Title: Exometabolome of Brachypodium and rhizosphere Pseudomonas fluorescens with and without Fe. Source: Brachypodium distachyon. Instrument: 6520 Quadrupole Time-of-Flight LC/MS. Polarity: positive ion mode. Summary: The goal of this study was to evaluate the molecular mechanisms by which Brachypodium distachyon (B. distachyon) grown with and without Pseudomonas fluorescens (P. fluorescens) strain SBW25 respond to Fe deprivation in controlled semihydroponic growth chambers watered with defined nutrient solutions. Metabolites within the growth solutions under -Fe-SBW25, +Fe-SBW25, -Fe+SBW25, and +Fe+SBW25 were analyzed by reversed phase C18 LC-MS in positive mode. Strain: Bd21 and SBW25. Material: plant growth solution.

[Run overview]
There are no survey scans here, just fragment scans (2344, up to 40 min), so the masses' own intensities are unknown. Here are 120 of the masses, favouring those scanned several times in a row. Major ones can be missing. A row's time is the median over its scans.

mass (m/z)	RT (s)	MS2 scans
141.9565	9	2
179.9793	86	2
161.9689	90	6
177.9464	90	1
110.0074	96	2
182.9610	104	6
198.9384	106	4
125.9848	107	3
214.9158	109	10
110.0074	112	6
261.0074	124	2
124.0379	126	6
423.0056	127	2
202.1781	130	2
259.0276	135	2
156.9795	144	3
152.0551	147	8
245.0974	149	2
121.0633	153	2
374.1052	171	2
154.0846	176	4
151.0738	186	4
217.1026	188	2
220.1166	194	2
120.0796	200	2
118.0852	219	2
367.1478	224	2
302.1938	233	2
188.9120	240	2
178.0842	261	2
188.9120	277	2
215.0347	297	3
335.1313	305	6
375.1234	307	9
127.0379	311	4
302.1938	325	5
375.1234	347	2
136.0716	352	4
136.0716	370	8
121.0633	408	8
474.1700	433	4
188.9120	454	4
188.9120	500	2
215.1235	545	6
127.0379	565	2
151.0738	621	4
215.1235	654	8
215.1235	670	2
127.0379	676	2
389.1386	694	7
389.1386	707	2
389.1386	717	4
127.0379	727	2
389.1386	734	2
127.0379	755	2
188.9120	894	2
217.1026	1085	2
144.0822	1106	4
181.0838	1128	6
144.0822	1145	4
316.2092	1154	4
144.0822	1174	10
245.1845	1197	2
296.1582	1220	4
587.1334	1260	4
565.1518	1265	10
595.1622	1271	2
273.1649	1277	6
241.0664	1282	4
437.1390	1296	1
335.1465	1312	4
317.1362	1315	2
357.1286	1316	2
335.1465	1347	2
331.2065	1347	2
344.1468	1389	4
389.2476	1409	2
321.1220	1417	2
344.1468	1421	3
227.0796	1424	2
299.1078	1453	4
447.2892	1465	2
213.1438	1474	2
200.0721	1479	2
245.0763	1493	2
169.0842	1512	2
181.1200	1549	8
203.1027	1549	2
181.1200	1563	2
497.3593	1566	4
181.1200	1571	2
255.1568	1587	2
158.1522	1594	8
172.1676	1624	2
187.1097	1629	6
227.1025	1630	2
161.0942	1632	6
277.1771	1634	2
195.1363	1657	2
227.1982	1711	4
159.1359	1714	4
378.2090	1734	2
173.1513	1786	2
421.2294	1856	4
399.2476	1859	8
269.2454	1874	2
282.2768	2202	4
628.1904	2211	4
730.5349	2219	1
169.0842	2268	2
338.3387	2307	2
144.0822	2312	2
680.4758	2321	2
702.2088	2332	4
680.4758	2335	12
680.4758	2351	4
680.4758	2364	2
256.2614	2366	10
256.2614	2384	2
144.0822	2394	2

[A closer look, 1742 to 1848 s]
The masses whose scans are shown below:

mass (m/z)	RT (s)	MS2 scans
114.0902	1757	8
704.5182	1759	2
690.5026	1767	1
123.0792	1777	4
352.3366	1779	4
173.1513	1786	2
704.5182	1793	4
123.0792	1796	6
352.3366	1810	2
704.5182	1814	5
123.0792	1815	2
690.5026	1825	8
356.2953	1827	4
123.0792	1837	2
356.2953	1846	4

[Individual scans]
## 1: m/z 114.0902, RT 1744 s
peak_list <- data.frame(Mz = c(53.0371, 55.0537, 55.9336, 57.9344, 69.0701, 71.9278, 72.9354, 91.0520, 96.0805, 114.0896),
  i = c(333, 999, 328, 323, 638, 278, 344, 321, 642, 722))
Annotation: Likely formula C6H11NO ([M+H]+, ion C6H12NO+). Estimated probability 0.83.
Possible structures for C6H11NO [M+H]+ (probability):
- Caprolactam, OC1=NCCCCC1: 0.24
- Cyclohexanone oxime, ON=C1CCCCC1: 0.05
- 5,5-dimethyloxolan-2-imine, CC1(C)CCC(=N)O1: 0.05
- other: 0.66
Peak assignments:
- 53.0371 C4H5+ (loss of C2H7NO)
- 55.0537 C4H7+ (loss of C2H5NO)
- 69.0701 C5H9+ (loss of CH3NO)
- 96.0805 C6H10N+ (loss of H2O)
- 114.0896 C6H12NO+ precursor

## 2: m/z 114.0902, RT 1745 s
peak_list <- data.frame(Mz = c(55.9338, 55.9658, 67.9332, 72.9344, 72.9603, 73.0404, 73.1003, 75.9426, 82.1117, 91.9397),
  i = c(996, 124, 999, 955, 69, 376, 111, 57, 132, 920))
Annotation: Tentative composition C6H12NO+. Much of the strong signal is not assigned to this ion.

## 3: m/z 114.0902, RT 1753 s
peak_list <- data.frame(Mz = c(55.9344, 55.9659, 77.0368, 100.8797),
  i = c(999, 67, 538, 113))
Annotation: Tentative composition C6H12NO+. Much of the strong signal is not assigned to this ion.

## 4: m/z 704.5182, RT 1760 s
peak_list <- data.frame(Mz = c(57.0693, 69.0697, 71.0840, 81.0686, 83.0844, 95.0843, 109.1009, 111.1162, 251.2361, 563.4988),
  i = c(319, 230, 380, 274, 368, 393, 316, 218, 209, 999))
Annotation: [M+H]+ of PE 33:1, C38H74NO8P (rule-based lipid annotation).
Peak assignments:
- 57.0693 C4H9+
- 69.0697 C5H9+
- 71.0840 C5H11+
- 81.0686 C6H9+
- 83.0844 C6H11+
- 95.0843 C7H11+
- 109.1009 C8H13+
- 111.1162 C8H15+
- 251.2361 C17H31O+
- 563.4988 C36H67O4+ (loss of C2H8NO4P)

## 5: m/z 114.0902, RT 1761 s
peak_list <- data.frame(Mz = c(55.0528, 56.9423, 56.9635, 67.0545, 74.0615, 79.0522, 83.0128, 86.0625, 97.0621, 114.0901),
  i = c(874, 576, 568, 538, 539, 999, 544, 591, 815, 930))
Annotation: Tentative composition C6H12NO+.

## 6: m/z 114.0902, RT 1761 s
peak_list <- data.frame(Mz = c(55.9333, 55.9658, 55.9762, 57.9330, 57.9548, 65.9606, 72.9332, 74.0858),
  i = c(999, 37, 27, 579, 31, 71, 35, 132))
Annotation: Likely inorganic or metal-containing ion. Estimated probability 0.80.

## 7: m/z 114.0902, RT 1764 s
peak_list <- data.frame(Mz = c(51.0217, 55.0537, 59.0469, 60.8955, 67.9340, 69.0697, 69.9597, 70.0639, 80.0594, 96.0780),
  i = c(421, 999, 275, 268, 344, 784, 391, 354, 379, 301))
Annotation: Likely formula C6H11NO ([M+H]+, ion C6H12NO+). Estimated probability 0.88.
Possible structures for C6H11NO [M+H]+ (probability):
- Caprolactam, OC1=NCCCCC1: 0.17
- 2,4-dimethyl-3,6-dihydrooxazine, CC1=CCON(C)C1: 0.06
- Cyclohexanone oxime, ON=C1CCCCC1: 0.05
- other: 0.72
Peak assignments:
- 51.0217 C4H3+
- 55.0537 C4H7+ (loss of C2H5NO)
- 69.0697 C5H9+ (loss of CH3NO)
- 70.0639 C4H8N+ (loss of C2H4O)

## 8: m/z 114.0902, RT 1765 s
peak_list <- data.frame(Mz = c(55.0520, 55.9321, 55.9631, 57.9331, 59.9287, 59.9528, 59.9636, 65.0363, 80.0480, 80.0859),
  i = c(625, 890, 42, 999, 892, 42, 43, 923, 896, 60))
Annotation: Likely formula C6H11NO ([M+H]+, ion C6H12NO+). Much of the strong signal is not assigned to this ion.

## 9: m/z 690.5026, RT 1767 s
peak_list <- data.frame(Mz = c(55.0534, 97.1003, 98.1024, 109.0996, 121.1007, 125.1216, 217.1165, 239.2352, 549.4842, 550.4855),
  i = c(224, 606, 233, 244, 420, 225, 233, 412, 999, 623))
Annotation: PE 32:1, C37H72NO8P, [M+H]+; phosphatidylethanolamine by its class-specific fragments.
Peak assignments:
- 55.0534 C4H7+
- 97.1003 C7H13+
- 109.0996 C8H13+
- 121.1007 C9H13+
- 239.2352 C16H31O+
- 549.4842 C35H65O4+ (loss of C2H8NO4P)

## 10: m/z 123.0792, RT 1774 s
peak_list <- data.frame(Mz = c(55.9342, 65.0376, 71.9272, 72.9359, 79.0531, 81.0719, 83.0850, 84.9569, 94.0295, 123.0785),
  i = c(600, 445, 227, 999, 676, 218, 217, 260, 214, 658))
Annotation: Likely formula C8H10O ([M+H]+, ion C8H11O+). Much of the strong signal is not assigned to this ion.

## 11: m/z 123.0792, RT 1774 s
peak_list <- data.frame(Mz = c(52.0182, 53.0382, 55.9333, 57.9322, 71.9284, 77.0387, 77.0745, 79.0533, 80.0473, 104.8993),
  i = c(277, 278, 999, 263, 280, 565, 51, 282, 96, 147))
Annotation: Likely formula C8H10O ([M+H]+, ion C8H11O+). Much of the strong signal is not assigned to this ion.

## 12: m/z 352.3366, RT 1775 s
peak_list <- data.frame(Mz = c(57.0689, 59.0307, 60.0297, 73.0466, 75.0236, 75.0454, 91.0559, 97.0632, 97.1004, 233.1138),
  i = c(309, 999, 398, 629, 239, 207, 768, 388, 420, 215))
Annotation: Fragments with one fitting formula: 97.1004 C7H13+, 57.0689 C4H9+.

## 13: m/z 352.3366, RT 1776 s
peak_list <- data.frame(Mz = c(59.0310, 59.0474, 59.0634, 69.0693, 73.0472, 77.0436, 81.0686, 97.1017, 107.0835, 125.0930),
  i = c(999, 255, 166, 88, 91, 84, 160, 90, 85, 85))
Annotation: Fragments with one fitting formula: 81.0686 C6H9+, 69.0693 C5H9+.

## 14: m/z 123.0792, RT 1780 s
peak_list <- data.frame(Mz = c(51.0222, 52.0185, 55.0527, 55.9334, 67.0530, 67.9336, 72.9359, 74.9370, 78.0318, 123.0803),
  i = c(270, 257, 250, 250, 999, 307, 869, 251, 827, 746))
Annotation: Likely formula C8H10O ([M+H]+, ion C8H11O+). Much of the strong signal is not assigned to this ion.

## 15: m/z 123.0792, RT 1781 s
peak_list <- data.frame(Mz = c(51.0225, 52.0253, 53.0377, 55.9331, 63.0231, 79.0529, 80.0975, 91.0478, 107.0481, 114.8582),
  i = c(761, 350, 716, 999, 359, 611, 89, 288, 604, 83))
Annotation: Likely formula C8H10O ([M+H]+, ion C8H11O+). Estimated probability 0.84.
Possible structures for C8H10O [M+H]+ (probability):
- 2-Ethylphenol, CCc1ccccc1O: 0.11
- 2-Phenylethanol, OCCc1ccccc1: 0.05
- 3,4-Xylenol, Cc1ccc(O)cc1C: 0.05
- other: 0.79
Peak assignments:
- 51.0225 C4H3+ (loss of C4H8O)
- 53.0377 C4H5+ (loss of C4H6O)
- 63.0231 C5H3+ (loss of C3H8O)
- 79.0529 C6H7+ (loss of C2H4O)
- 107.0481 C7H7O+ (loss of CH4)

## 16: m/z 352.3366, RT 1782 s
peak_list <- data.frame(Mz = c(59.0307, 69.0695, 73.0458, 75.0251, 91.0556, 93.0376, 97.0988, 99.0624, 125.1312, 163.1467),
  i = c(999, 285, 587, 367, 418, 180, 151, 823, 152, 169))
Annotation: Fragments with one fitting formula: 125.1312 C9H17+, 69.0695 C5H9+.

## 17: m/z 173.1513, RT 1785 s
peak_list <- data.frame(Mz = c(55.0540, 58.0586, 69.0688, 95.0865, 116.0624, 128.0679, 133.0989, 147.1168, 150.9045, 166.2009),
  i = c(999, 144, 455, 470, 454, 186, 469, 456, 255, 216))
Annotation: Tentative composition C10H21O2+. A better scan would help confirm this. Much of the strong signal is not assigned to this ion.

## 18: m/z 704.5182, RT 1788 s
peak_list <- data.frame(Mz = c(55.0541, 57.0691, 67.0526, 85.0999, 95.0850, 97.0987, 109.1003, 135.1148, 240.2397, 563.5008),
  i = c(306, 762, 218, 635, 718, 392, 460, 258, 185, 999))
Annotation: PE 33:1, C38H74NO8P, [M+H]+; phosphatidylethanolamine by its class-specific fragments.
Peak assignments:
- 55.0541 C4H7+
- 57.0691 C4H9+
- 67.0526 C5H7+
- 85.0999 C6H13+
- 95.0850 C7H11+
- 109.1003 C8H13+
- 135.1148 C10H15+
- 563.5008 C36H67O4+ (loss of C2H8NO4P)

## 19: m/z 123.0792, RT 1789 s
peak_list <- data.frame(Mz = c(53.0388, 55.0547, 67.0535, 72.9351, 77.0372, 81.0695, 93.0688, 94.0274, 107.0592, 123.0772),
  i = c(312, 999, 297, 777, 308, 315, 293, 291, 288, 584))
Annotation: Neutral losses: CH2O to 93.0688, C2H2O to 81.0695, C2H6O to 77.0372. Fragments with one fitting formula: 107.0592 C6H7N2+, 93.0688 C7H9+, 81.0695 C6H9+, 77.0372 C6H5+, 67.0535 C5H7+, 55.0547 C4H7+, 53.0388 C4H5+.

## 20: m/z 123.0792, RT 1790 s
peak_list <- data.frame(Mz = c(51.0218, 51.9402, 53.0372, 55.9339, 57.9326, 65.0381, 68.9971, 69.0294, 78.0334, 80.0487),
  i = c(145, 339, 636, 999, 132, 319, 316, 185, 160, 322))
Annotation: Composition C8H11O+; not identified further. A better scan would help confirm this. Much of the strong signal is not assigned to this ion.

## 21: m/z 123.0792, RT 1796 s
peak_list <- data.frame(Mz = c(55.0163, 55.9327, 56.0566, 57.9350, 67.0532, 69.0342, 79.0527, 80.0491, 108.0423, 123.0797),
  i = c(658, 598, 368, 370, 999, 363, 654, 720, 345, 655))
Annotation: Composition C8H11O+; not identified further. Much of the strong signal is not assigned to this ion.

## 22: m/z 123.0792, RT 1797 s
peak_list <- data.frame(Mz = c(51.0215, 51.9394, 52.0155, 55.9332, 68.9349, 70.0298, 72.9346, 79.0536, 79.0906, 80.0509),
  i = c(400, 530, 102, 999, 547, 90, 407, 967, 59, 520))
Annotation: Likely formula C8H10O ([M+H]+, ion C8H11O+). Much of the strong signal is not assigned to this ion.

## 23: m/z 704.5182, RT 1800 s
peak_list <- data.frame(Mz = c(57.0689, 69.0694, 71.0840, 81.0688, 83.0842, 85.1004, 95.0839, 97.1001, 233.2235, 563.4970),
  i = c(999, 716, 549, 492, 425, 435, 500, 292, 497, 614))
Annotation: Fragments are those of a phosphatidylethanolamine. Mass fits PE 33:1, C38H74NO8P, as [M+H]+.
Peak assignments:
- 57.0689 C4H9+
- 69.0694 C5H9+
- 71.0840 C5H11+
- 81.0688 C6H9+
- 83.0842 C6H11+
- 85.1004 C6H13+
- 95.0839 C7H11+
- 97.1001 C7H13+
- 233.2235 C17H29+
- 563.4970 C36H67O4+ (loss of C2H8NO4P)

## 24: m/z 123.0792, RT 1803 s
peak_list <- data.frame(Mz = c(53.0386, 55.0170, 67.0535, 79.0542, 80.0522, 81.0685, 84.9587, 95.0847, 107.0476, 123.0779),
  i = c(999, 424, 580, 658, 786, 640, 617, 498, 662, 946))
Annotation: Neutral losses: CO to 95.0847, C2H2O to 81.0685, C5H8 to 55.0170. Fragments with one fitting formula: 95.0847 C7H11+, 81.0685 C6H9+, 79.0542 C6H7+, 67.0535 C5H7+, 55.0170 C3H3O+, 53.0386 C4H5+.

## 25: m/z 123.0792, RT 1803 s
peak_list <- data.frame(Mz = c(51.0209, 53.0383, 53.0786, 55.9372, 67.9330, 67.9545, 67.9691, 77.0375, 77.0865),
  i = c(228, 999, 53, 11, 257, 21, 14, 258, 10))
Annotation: Likely formula C8H10O ([M+H]+, ion C8H11O+). Estimated probability 0.99.
Possible structures for C8H10O [M+H]+ (probability):
- 2-Phenylethanol, OCCc1ccccc1: 0.03
- 3,4-Xylenol, Cc1ccc(O)cc1C: 0.03
- 2-Ethylphenol, CCc1ccccc1O: 0.03
- 1-Phenylethanol, CC(O)c1ccccc1: 0.03
- other: 0.88
Peak assignments:
- 53.0383 C4H5+ (loss of C4H6O)
- 77.0375 C6H5+ (loss of C2H6O)

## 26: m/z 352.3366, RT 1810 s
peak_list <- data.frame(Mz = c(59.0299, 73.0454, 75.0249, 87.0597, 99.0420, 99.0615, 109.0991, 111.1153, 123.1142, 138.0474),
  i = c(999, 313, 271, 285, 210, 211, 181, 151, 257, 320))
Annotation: Fragments with one fitting formula: 111.1153 C8H15+.

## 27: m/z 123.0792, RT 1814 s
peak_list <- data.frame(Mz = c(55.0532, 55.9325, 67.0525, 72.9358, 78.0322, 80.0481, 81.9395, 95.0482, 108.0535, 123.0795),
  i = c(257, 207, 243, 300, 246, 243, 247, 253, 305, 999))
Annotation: Tentative composition C8H11O+. Much of the strong signal is not assigned to this ion.

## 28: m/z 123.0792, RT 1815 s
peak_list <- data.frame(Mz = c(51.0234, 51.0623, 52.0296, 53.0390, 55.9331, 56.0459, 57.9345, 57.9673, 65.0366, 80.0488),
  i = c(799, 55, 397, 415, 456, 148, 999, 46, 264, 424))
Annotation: Likely formula C8H10O ([M+H]+, ion C8H11O+). Much of the strong signal is not assigned to this ion.

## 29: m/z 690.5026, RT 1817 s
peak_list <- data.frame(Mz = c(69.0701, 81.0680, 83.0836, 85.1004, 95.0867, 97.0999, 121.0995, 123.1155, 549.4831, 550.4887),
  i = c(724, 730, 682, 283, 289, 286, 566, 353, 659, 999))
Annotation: PE 32:1, C37H72NO8P, [M+H]+; phosphatidylethanolamine by its class-specific fragments.
Peak assignments:
- 69.0701 C5H9+
- 85.1004 C6H13+
- 97.0999 C7H13+
- 121.0995 C9H13+
- 123.1155 C9H15+
- 549.4831 C35H65O4+ (loss of C2H8NO4P)
- 550.4887 C31H69NO4P+ (loss of C6H4O4)

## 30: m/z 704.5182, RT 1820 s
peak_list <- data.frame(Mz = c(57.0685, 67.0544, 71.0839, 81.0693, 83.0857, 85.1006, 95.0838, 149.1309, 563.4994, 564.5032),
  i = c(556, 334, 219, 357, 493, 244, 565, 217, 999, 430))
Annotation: PE 33:1, C38H74NO8P, [M+H]+; phosphatidylethanolamine by its class-specific fragments.
Peak assignments:
- 57.0685 C4H9+
- 67.0544 C5H7+
- 71.0839 C5H11+
- 81.0693 C6H9+
- 83.0857 C6H11+
- 85.1006 C6H13+
- 95.0838 C7H11+
- 149.1309 C11H17+
- 563.4994 C36H67O4+ (loss of C2H8NO4P)

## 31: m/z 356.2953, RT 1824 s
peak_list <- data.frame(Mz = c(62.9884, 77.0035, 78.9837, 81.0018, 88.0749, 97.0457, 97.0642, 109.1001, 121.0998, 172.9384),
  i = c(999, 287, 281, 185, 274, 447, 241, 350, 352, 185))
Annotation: Fragments with one fitting formula: 121.0998 C9H13+, 109.1001 C8H13+, 88.0749 C4H10NO+.

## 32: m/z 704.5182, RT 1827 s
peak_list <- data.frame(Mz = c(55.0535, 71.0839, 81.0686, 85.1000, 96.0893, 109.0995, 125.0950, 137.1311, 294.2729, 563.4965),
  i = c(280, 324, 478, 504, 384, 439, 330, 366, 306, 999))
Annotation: [M+H]+ of PE 33:1, C38H74NO8P (rule-based lipid annotation).
Peak assignments:
- 55.0535 C4H7+
- 71.0839 C5H11+
- 81.0686 C6H9+
- 85.1000 C6H13+
- 109.0995 C8H13+
- 125.0950 C8H13O+
- 137.1311 C10H17+
- 563.4965 C36H67O4+ (loss of C2H8NO4P)

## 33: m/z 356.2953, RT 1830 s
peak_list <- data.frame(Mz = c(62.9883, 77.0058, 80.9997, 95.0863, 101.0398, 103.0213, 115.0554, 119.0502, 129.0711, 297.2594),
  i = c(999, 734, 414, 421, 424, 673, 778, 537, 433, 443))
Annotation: Unassigned.

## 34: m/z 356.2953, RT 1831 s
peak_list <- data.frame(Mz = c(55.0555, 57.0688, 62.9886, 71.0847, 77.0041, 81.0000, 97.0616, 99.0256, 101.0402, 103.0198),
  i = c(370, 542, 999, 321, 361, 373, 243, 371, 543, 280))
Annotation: Candidate ion formulas, none certain: C21H42NOS+ 0.54. The first would be C21H41NOS as [M+H]+. If C21H42NOS+: assigned product ions: 103.0198 C4H7OS+, 101.0402 C5H9S+, 99.0256 C5H7S+, 77.0041 C2H5OS+, 71.0847 C5H11+, 62.9886 CH3OS+, 57.0688 C4H9+.

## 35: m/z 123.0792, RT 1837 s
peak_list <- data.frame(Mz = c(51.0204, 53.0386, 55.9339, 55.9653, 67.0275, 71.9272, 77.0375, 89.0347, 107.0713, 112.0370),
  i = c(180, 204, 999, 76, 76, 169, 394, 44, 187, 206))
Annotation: Likely formula C8H10O ([M+H]+, ion C8H11O+). Much of the strong signal is not assigned to this ion.

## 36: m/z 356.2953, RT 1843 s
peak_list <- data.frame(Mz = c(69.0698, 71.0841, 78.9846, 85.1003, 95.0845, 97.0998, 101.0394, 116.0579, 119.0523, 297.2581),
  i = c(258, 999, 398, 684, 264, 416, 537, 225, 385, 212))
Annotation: Fragments with one fitting formula: 97.0998 C7H13+, 95.0845 C7H11+, 85.1003 C6H13+, 71.0841 C5H11+, 69.0698 C5H9+.

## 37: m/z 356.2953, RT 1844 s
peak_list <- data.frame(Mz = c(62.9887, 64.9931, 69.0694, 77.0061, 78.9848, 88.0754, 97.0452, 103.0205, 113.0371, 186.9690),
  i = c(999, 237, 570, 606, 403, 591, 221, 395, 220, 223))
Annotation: Fragments with one fitting formula: 113.0371 C9H5+, 88.0754 C4H10NO+, 69.0694 C5H9+.

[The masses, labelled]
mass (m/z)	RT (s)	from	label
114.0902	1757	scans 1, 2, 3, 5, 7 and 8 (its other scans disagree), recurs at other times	probably C6H11NO [M+H]+ (perhaps background, or a peak's tail)
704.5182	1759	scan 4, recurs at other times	PE 33:1, C38H74NO8P [M+H]+ (perhaps background, or a peak's tail)
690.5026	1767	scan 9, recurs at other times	PE 32:1, C37H72NO8P [M+H]+ (perhaps background, or a peak's tail)
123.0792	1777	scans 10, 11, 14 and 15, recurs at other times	probably C8H10O [M+H]+ (the spectrum may be mixed) (perhaps background, or a peak's tail)
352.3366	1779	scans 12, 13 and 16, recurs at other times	unknown (perhaps background, or a peak's tail)
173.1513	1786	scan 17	tentatively C10H21O2+ (the spectrum may be mixed)
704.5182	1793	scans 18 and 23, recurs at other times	PE 33:1, C38H74NO8P [M+H]+ (perhaps background, or a peak's tail)
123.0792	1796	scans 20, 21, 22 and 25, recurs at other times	probably C8H10O [M+H]+ (the spectrum may be mixed) (perhaps background, or a peak's tail)
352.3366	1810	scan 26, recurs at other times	unknown (perhaps background, or a peak's tail)
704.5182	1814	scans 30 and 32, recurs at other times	PE 33:1, C38H74NO8P [M+H]+ (perhaps background, or a peak's tail)
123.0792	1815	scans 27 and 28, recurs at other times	probably C8H10O [M+H]+ (the spectrum may be mixed) (perhaps background, or a peak's tail)
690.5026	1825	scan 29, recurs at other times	PE 32:1, C37H72NO8P [M+H]+ (perhaps background, or a peak's tail)
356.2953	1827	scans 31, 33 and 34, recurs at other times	unknown (perhaps background, or a peak's tail)
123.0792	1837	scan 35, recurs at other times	probably C8H10O [M+H]+ (the spectrum may be mixed) (perhaps background, or a peak's tail)
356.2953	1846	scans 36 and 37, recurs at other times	unknown (perhaps background, or a peak's tail)